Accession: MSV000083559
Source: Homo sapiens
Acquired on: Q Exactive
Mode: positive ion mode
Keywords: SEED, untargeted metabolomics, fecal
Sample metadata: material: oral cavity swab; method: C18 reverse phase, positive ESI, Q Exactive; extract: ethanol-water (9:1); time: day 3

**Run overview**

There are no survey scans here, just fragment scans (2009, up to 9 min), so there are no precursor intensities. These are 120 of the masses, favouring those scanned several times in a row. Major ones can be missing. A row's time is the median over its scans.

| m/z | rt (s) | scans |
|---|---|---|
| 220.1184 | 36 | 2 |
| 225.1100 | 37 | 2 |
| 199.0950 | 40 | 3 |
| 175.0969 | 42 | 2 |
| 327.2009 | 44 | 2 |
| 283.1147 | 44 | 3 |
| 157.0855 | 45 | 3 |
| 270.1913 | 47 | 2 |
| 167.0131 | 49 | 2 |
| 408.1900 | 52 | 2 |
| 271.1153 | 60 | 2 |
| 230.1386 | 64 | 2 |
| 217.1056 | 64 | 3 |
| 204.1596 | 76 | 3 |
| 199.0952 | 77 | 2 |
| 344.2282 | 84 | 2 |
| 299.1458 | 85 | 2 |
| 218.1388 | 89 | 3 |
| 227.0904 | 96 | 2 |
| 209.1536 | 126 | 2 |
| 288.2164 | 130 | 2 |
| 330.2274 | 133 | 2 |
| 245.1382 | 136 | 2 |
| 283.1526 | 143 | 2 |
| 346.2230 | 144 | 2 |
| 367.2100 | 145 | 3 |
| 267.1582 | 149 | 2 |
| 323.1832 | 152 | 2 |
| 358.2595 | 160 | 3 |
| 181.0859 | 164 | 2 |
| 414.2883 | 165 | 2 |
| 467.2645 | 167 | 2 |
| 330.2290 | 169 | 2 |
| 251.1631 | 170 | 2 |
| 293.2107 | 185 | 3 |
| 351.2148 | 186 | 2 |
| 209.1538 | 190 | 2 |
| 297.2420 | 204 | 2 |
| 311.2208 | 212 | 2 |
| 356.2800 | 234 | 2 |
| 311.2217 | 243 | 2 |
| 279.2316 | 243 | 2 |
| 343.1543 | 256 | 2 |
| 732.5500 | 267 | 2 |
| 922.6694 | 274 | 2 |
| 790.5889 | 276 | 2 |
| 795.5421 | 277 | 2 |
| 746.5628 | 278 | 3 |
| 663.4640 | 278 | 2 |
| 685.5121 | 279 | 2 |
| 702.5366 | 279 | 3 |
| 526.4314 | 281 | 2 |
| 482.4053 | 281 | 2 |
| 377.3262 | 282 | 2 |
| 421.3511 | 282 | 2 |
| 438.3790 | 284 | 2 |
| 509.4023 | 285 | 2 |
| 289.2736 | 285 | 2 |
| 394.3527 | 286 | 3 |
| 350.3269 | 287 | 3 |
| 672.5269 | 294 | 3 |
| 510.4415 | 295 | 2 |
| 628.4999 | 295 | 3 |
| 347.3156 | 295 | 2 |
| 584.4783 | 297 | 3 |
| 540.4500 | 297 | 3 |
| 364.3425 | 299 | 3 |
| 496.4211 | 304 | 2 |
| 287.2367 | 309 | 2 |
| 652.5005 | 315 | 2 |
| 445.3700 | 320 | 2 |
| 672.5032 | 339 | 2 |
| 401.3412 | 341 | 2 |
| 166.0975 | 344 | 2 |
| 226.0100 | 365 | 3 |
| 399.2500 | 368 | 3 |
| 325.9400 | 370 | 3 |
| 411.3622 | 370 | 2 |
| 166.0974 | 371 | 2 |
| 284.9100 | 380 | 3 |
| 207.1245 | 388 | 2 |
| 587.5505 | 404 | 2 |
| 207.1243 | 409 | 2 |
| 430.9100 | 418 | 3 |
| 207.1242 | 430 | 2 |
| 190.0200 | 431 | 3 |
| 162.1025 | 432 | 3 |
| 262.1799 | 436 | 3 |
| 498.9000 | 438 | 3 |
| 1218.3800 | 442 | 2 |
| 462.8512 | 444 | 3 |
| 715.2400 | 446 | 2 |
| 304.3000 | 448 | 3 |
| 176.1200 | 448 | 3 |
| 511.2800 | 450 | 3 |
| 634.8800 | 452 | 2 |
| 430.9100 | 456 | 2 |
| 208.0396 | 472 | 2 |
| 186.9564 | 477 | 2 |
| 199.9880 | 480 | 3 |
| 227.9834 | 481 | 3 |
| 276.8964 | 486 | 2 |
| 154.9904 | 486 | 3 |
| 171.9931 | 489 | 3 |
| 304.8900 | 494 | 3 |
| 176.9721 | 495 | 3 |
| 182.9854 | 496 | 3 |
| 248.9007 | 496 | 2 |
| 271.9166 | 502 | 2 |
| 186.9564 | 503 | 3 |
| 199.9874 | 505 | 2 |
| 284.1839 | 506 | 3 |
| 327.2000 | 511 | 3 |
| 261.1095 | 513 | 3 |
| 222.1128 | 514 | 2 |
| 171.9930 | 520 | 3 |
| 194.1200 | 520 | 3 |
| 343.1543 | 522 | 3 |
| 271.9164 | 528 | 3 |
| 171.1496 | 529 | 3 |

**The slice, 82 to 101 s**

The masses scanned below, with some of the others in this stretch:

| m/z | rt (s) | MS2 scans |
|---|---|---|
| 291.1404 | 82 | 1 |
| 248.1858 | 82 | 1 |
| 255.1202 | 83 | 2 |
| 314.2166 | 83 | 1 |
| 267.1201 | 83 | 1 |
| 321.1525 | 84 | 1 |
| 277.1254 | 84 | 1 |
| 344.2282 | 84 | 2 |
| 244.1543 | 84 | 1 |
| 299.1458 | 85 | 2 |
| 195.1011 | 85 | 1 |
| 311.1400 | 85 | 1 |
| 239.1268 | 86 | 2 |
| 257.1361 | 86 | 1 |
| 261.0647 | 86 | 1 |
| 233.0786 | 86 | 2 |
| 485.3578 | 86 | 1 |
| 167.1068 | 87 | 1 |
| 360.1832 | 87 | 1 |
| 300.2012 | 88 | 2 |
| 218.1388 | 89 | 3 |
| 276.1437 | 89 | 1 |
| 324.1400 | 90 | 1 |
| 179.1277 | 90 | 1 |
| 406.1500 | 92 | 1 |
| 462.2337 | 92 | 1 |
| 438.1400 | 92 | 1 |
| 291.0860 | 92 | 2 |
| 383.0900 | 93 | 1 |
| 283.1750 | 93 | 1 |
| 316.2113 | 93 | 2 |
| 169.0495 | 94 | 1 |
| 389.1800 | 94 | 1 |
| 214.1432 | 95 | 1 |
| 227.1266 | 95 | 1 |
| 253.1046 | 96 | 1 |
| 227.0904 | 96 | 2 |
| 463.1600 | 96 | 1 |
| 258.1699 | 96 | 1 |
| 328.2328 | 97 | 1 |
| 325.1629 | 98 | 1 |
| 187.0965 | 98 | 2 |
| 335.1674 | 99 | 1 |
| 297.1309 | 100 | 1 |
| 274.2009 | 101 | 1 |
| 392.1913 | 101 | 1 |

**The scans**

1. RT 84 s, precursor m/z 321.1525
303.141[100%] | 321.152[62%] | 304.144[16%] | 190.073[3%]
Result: Ranked ion formulas (unconfirmed): C18H25O3S+ 0.12. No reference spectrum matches.

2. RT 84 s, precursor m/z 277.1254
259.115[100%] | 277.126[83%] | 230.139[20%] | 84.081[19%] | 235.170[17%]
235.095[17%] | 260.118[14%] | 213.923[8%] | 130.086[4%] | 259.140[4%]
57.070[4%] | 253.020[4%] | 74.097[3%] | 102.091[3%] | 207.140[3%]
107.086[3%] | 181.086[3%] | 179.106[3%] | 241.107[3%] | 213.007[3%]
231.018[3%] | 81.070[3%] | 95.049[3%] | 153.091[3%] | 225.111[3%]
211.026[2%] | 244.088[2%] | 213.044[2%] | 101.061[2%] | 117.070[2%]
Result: Ion formula probably C8H17N6O5+.
Peak assignments:
m/z 277.126 C8H17N6O5+ precursor
m/z 259.115 C8H15N6O4+ (H2O lost)
m/z 84.081 C5H10N+ (C3H7N5O5 lost)
m/z 57.070 C4H9+
Possible structures for C8H16N6O5 [M+H]+ (probability):
0.38 OCNc1nc(N(CO)CO)nc(N(CO)CO)n1
0.62 other

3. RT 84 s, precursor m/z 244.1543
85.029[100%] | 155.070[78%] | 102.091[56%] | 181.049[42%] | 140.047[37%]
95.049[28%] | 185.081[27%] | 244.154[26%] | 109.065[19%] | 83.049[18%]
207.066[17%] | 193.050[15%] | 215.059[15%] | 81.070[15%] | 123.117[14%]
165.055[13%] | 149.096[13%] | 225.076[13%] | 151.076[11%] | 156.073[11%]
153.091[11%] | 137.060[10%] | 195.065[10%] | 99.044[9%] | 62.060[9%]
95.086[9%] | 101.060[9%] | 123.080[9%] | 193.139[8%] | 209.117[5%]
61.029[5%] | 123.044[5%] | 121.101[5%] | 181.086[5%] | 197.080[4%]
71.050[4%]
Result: Ion formula C12H22NO4+; adduct and structure open.
Peak assignments:
m/z 244.154 C12H22NO4+ precursor
m/z 209.117 C12H17O3+ (H2O + NH3 lost)
m/z 185.081 C9H13O4+ (C3H9N lost)
m/z 181.086 C10H13O3+
m/z 155.070 C8H11O3+ (C4H11NO lost)
m/z 153.091 C9H13O2+ (C3H9NO2 lost)
m/z 151.076 C9H11O2+
m/z 149.096 C10H13O+
m/z 140.047 C7H8O3+•
m/z 123.117 C9H15+ (C3H7NO4 lost)
m/z 123.080 C8H11O+ (C4H11NO3 lost)
m/z 123.044 C7H7O2+
m/z 121.101 C9H13+ (C3H9NO4 lost)
m/z 109.065 C7H9O+ (C5H13NO3 lost)
m/z 101.060 C5H9O2+ (C7H13NO2 lost)
m/z 99.044 C5H7O2+ (C7H15NO2 lost)
m/z 95.086 C7H11+ (C5H11NO4 lost)
m/z 95.049 C6H7O+ (C6H15NO3 lost)
m/z 85.029 C4H5O2+ (C8H17NO2 lost)
m/z 83.049 C5H7O+ (C7H15NO3 lost)
m/z 81.070 C6H9+ (C6H13NO4 lost)
m/z 71.050 C4H7O+ (C8H15NO3 lost)
m/z 61.029 C2H5O2+ (C10H17NO2 lost)

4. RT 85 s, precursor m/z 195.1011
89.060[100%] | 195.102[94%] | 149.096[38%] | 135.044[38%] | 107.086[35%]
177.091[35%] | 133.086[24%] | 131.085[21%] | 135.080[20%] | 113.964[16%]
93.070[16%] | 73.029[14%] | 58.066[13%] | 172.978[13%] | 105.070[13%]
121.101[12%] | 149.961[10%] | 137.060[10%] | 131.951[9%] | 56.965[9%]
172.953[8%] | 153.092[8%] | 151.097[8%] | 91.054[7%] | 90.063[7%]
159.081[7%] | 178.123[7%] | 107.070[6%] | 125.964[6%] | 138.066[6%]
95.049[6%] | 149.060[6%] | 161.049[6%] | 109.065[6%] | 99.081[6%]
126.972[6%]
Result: Ion formula C11H15O3+; adduct and structure open.
Peak assignments:
m/z 195.102 C11H15O3+ precursor
m/z 177.091 C11H13O2+ (H2O lost)
m/z 159.081 C11H11O+ (2 H2O lost)
m/z 153.092 C9H13O2+ (C2H2O lost)
m/z 149.096 C10H13O+ (CH2O2 lost)
m/z 149.060 C9H9O2+ (C2H6O lost)
m/z 137.060 C8H9O2+ (C3H6O lost)
m/z 135.080 C9H11O+ (C2H4O2 lost)
m/z 135.044 C8H7O2+ (C3H8O lost)
m/z 131.085 C10H11+ (CH2O2 + H2O lost)
m/z 121.101 C9H13+ (C2H2O3 lost)
m/z 109.065 C7H9O+ (C4H6O2 lost)
m/z 107.086 C8H11+ (C3H4O3 lost)
m/z 107.070 C4H11O3+ (C7H4 lost)
m/z 105.070 C8H9+ (C3H6O3 lost)
m/z 99.081 C6H11O+ (C5H4O2 lost)
m/z 95.049 C6H7O+ (C5H8O2 lost)
m/z 93.070 C7H9+ (C4H6O3 lost)
m/z 91.054 C7H7+ (C4H8O3 lost)
m/z 73.029 C3H5O2+ (C8H10O lost)

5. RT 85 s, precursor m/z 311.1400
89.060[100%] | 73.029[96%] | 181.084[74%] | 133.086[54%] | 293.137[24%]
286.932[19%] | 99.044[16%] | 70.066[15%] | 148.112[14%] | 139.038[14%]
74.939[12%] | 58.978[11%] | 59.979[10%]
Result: Small ions: 148.112 C10H14N+, 133.086 C6H13O3+, 99.044 C5H7O2+, 89.060 C4H9O2+, 73.029 C3H5O2+, 70.066 C4H8N+. Formula: undetermined. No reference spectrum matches.

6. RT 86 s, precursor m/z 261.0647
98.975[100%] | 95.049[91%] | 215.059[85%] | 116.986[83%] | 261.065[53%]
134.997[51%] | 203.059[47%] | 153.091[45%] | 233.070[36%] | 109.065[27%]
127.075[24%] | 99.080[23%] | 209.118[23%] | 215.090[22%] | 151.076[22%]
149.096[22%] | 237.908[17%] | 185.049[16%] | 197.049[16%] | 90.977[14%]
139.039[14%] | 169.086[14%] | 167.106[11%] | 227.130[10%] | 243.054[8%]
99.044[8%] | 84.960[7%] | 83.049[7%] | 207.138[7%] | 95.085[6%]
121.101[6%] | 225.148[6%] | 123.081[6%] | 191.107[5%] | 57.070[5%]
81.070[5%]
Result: Reads as calcium adduct ion (CaC9H17O6+).

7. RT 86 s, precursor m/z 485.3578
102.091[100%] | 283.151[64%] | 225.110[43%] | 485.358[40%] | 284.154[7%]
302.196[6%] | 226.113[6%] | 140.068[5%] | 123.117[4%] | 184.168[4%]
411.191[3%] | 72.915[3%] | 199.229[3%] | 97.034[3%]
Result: Ion formula probably C26H49N2O6+. A better scan would help confirm this.

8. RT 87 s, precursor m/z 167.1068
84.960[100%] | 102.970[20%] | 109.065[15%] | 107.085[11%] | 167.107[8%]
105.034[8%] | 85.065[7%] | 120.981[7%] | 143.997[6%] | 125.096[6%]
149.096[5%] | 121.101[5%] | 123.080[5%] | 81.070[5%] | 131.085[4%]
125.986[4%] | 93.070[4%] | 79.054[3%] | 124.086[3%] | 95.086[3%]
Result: Likely formula C10H14O2 ([M+H]+, ion C10H15O2+). Much of the strong signal is not assigned to this ion.

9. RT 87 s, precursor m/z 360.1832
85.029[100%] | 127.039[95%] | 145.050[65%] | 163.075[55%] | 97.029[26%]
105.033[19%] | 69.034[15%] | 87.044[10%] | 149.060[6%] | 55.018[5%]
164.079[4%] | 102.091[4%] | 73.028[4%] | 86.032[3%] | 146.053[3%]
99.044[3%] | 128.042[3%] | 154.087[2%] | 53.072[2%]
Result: Ranked ion formulas (unconfirmed): C17H30NO5S+ 0.71. If right, neutral C17H29NO5S, [M+H]+. Under C17H30NO5S+: peaks explained: 163.075 C10H11O2+, 149.060 C9H9O2+, 145.050 C6H9O4+, 127.039 C6H7O3+, 105.033 C7H5O+, 102.091 C5H12NO+, 97.029 C5H5O2+, 87.044 C4H7O2+, 85.029 C4H5O2+, 69.034 C4H5O+, 55.018 C3H3O+. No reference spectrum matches.

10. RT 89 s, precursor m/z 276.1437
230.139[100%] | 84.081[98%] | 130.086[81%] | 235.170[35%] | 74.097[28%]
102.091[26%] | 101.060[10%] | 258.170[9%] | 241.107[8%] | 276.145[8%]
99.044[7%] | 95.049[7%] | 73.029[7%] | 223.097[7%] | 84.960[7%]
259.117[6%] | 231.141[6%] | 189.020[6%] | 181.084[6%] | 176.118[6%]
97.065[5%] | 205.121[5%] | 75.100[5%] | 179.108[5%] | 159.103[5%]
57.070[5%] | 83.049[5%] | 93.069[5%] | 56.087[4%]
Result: Likely formula C12H21NO6 ([M+H]+, ion C12H22NO6+).
Peak assignments:
m/z 276.145 C12H22NO6+ precursor
m/z 259.117 C12H19O6+ (NH3 lost)
m/z 241.107 C12H17O5+ (H2O + NH3 lost)
m/z 230.139 C11H20NO4+ (CH2O2 lost)
m/z 223.097 C12H15O4+ (2 H2O + NH3 lost)
m/z 130.086 C6H12NO2+ (C6H10O4 lost)
m/z 102.091 C5H12NO+ (C7H10O5 lost)
m/z 101.060 C5H9O2+ (C7H13NO4 lost)
m/z 99.044 C5H7O2+ (C7H15NO4 lost)
m/z 97.065 C6H9O+ (C6H13NO5 lost)
m/z 95.049 C6H7O+ (C6H15NO5 lost)
m/z 93.069 C7H9+ (C5H13NO6 lost)
m/z 84.081 C5H10N+ (C7H12O6 lost)
m/z 83.049 C5H7O+ (C7H15NO5 lost)
m/z 74.097 C4H12N+
m/z 73.029 C3H5O2+
m/z 57.070 C4H9+

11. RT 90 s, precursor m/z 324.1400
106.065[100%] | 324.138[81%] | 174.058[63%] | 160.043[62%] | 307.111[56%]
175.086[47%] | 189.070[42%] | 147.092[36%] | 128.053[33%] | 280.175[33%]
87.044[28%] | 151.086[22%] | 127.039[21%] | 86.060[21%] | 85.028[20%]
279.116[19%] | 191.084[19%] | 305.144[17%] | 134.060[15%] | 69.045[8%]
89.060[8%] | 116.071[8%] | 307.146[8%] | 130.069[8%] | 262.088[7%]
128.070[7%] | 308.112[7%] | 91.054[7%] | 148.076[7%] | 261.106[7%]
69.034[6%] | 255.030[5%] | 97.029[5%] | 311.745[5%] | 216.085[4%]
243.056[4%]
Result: Small ions: 127.039 C6H7O3+, 116.071 C5H10NO2+, 106.065 C7H8N+, 97.029 C5H5O2+, 91.054 C7H7+, 89.060 C4H9O2+, 87.044 C4H7O2+, 86.060 C4H8NO+, 85.028 C4H5O2+, 69.045 C3H5N2+, 69.034 C4H5O+. Formula: undetermined. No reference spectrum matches.

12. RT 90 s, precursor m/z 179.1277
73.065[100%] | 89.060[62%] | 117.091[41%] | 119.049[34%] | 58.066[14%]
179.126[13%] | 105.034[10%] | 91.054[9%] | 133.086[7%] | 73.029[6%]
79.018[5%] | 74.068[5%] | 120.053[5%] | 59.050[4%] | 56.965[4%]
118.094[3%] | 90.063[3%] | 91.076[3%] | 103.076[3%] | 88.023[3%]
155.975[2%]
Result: Tentatively 2-[2-(2-Ethoxyethoxy)ethoxy]ethanol, CCOCCOCCOCCO or a related isomer (C8H18O4, [M+H]+). Class: Organooxygen compounds.
Peak assignments:
m/z 179.126 C8H19O4+ precursor
m/z 133.086 C6H13O3+ (C2H6O lost)
m/z 117.091 C6H13O2+ (C2H6O2 lost)
m/z 91.054 C7H7+
m/z 89.060 C4H9O2+ (C4H10O2 lost)
m/z 73.065 C4H9O+ (C4H10O3 lost)
m/z 73.029 C3H5O2+
Possible structures for C8H18O4 [M+H]+ (probability):
0.42 2-[2-(2-Ethoxyethoxy)ethoxy]ethanol, CCOCCOCCOCCO
0.58 other

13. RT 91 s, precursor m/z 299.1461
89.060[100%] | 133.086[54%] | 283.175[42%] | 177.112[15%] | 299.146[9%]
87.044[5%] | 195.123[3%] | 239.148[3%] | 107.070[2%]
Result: Likely formula C13H24O6 ([M+Na]+, ion C13H24NaO6+). A better scan would help confirm this.
Peak assignments:
m/z 299.146 C13H24NaO6+ precursor
m/z 177.112 C8H17O4+ (C5H7NaO2 lost)
m/z 133.086 C6H13O3+ (C7H11NaO3 lost)
m/z 89.060 C4H9O2+
m/z 87.044 C4H7O2+

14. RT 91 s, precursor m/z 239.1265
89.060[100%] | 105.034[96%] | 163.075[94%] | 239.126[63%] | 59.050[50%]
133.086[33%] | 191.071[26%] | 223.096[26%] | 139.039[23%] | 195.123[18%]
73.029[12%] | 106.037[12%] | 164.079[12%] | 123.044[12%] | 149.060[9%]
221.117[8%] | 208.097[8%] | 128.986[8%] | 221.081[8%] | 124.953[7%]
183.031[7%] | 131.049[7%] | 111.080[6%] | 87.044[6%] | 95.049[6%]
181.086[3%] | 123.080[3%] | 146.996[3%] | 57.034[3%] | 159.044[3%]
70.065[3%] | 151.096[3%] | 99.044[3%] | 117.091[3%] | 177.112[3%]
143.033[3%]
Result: Small ions: 139.039 C7H7O3+, 133.086 C6H13O3+, 123.044 C7H7O2+, 111.080 C7H11O+, 95.049 C6H7O+, 89.060 C4H9O2+, 87.044 C4H7O2+, 73.029 C3H5O2+, 59.050 C3H7O+. Formula: undetermined. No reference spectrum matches.

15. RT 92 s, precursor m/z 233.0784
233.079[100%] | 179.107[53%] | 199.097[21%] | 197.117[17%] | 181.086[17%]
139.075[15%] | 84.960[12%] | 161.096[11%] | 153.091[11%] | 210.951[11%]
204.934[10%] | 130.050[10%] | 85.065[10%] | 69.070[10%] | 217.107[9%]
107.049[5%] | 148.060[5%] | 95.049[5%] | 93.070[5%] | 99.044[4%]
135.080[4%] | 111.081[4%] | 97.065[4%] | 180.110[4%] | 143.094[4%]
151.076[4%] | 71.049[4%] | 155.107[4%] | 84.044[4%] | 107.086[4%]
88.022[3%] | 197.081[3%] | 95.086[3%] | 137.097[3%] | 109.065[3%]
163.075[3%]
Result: Ion formula probably C11H14NaO4+. A better scan would help confirm this.

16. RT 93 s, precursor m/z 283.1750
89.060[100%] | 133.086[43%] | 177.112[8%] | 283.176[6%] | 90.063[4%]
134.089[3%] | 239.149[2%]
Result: Level 2: Hexaethylene glycol | C12H26O7 | [M+H]+ | C(COCCOCCOCCOCCO)OCCO.
Peak assignments:
m/z 283.176 C12H27O7+ precursor
m/z 239.149 C10H23O6+ (C2H4O lost)
m/z 177.112 C8H17O4+ (C4H10O3 lost)
m/z 133.086 C6H13O3+ (C6H14O4 lost)
m/z 89.060 C4H9O2+ (C8H18O5 lost)

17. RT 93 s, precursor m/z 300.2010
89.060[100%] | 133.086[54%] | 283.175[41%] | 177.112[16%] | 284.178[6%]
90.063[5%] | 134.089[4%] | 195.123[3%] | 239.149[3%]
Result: Comes out with scan 16, and the two masses fit one molecule, C12H26O7, as [M+H]+ there and [M+NH4]+ here. C12H26O7, seen as [M+NH4]+; assigned to Hexaethylene glycol, OCCOCCOCCOCCOCCOCCO.
Peak assignments:
m/z 283.175 C12H27O7+ (NH3 lost)
m/z 133.086 C6H13O3+
m/z 89.060 C4H9O2+
Possible structures for C12H26O7 [M+NH4]+ (probability):
0.94 Hexaethylene glycol, OCCOCCOCCOCCOCCOCCO
0.06 other

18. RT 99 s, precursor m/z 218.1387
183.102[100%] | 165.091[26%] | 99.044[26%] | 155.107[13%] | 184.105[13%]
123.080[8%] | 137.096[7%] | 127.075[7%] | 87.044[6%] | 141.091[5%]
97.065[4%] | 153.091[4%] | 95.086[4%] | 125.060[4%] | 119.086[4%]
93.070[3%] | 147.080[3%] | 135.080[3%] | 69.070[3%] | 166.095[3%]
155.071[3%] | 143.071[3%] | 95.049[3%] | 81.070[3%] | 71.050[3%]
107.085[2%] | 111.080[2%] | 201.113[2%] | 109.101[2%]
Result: Likely formula C10H16O4 ([M+NH4]+, ion C10H20NO4+).
Peak assignments:
m/z 183.102 C10H15O3+ (H2O + NH3 lost)
m/z 165.091 C10H13O2+ (2 H2O + NH3 lost)
m/z 155.107 C9H15O2+ (CH5NO2 lost)
m/z 153.091 C9H13O2+
m/z 141.091 C8H13O2+ (C2H7NO2 lost)
m/z 137.096 C9H13O+
m/z 127.075 C7H11O2+ (C3H9NO2 lost)
m/z 123.080 C8H11O+
m/z 99.044 C5H7O2+ (C5H13NO2 lost)
m/z 97.065 C6H9O+ (C4H11NO3 lost)
m/z 87.044 C4H7O2+ (C6H13NO2 lost)
Possible structures for C10H16O4 [M+NH4]+ (probability):
0.17 6,9-dioxo-decanoic acid, CC(=O)CCC(=O)CCCCC(=O)O
0.83 other

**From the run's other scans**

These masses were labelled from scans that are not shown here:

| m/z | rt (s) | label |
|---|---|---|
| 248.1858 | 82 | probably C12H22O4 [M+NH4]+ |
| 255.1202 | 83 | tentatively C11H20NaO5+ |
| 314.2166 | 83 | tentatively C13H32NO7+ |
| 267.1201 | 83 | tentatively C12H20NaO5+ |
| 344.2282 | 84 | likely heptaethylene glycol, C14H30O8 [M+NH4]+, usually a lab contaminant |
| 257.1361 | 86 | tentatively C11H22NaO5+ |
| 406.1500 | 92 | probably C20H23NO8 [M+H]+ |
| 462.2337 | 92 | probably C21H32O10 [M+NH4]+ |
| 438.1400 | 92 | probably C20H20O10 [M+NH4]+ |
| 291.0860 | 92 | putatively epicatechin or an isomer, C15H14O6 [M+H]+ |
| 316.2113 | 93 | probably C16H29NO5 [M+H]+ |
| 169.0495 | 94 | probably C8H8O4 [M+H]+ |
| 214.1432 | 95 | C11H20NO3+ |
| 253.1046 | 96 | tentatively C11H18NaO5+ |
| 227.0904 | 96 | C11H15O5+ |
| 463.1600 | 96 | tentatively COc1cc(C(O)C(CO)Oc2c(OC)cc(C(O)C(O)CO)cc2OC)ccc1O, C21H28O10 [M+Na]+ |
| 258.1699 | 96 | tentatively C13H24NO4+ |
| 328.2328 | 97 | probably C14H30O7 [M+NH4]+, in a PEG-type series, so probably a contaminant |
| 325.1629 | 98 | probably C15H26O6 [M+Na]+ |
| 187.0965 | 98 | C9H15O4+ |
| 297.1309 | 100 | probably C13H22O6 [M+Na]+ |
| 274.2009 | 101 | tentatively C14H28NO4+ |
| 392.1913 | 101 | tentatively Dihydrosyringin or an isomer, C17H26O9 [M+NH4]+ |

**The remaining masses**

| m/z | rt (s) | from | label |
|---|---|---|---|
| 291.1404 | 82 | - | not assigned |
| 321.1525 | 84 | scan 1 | not assigned |
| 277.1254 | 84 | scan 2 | tentatively C8H17N6O5+ |
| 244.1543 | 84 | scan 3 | C12H22NO4+ |
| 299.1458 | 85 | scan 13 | probably C13H24O6 [M+Na]+ |
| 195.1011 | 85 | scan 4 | C11H15O3+ |
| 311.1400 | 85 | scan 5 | not assigned |
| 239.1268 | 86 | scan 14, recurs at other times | not assigned (perhaps background, or a peak's tail) |
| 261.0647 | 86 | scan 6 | probably a calcium adduct ion |
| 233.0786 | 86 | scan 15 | tentatively C11H14NaO4+ |
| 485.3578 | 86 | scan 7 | tentatively C26H49N2O6+ |
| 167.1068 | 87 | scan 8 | probably C10H14O2 [M+H]+ (the spectrum may be mixed) |
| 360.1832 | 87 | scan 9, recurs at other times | not assigned (perhaps background, or a peak's tail) |
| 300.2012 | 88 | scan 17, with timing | probably [M+NH4]+ of the molecule that gives 283.1750 (putatively Hexaethylene glycol), usually a lab contaminant |
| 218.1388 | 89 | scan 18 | probably C10H16O4 [M+NH4]+ |
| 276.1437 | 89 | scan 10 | probably C12H21NO6 [M+H]+ |
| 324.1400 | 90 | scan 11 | not assigned |
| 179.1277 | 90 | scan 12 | tentatively 2-[2-(2-Ethoxyethoxy)ethoxy]ethanol or an isomer, C8H18O4 [M+H]+, usually a lab contaminant |
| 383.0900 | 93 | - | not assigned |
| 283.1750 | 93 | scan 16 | putatively Hexaethylene glycol, C12H26O7 [M+H]+, usually a lab contaminant |
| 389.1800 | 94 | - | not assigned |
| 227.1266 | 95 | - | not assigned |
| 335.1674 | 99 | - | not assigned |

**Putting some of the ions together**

- At 93 s, 2 masses probably come from one molecule, putatively Hexaethylene glycol (C12H26O7), usually a lab contaminant: 283.1750 [M+H]+ and 300.2012 [M+NH4]+.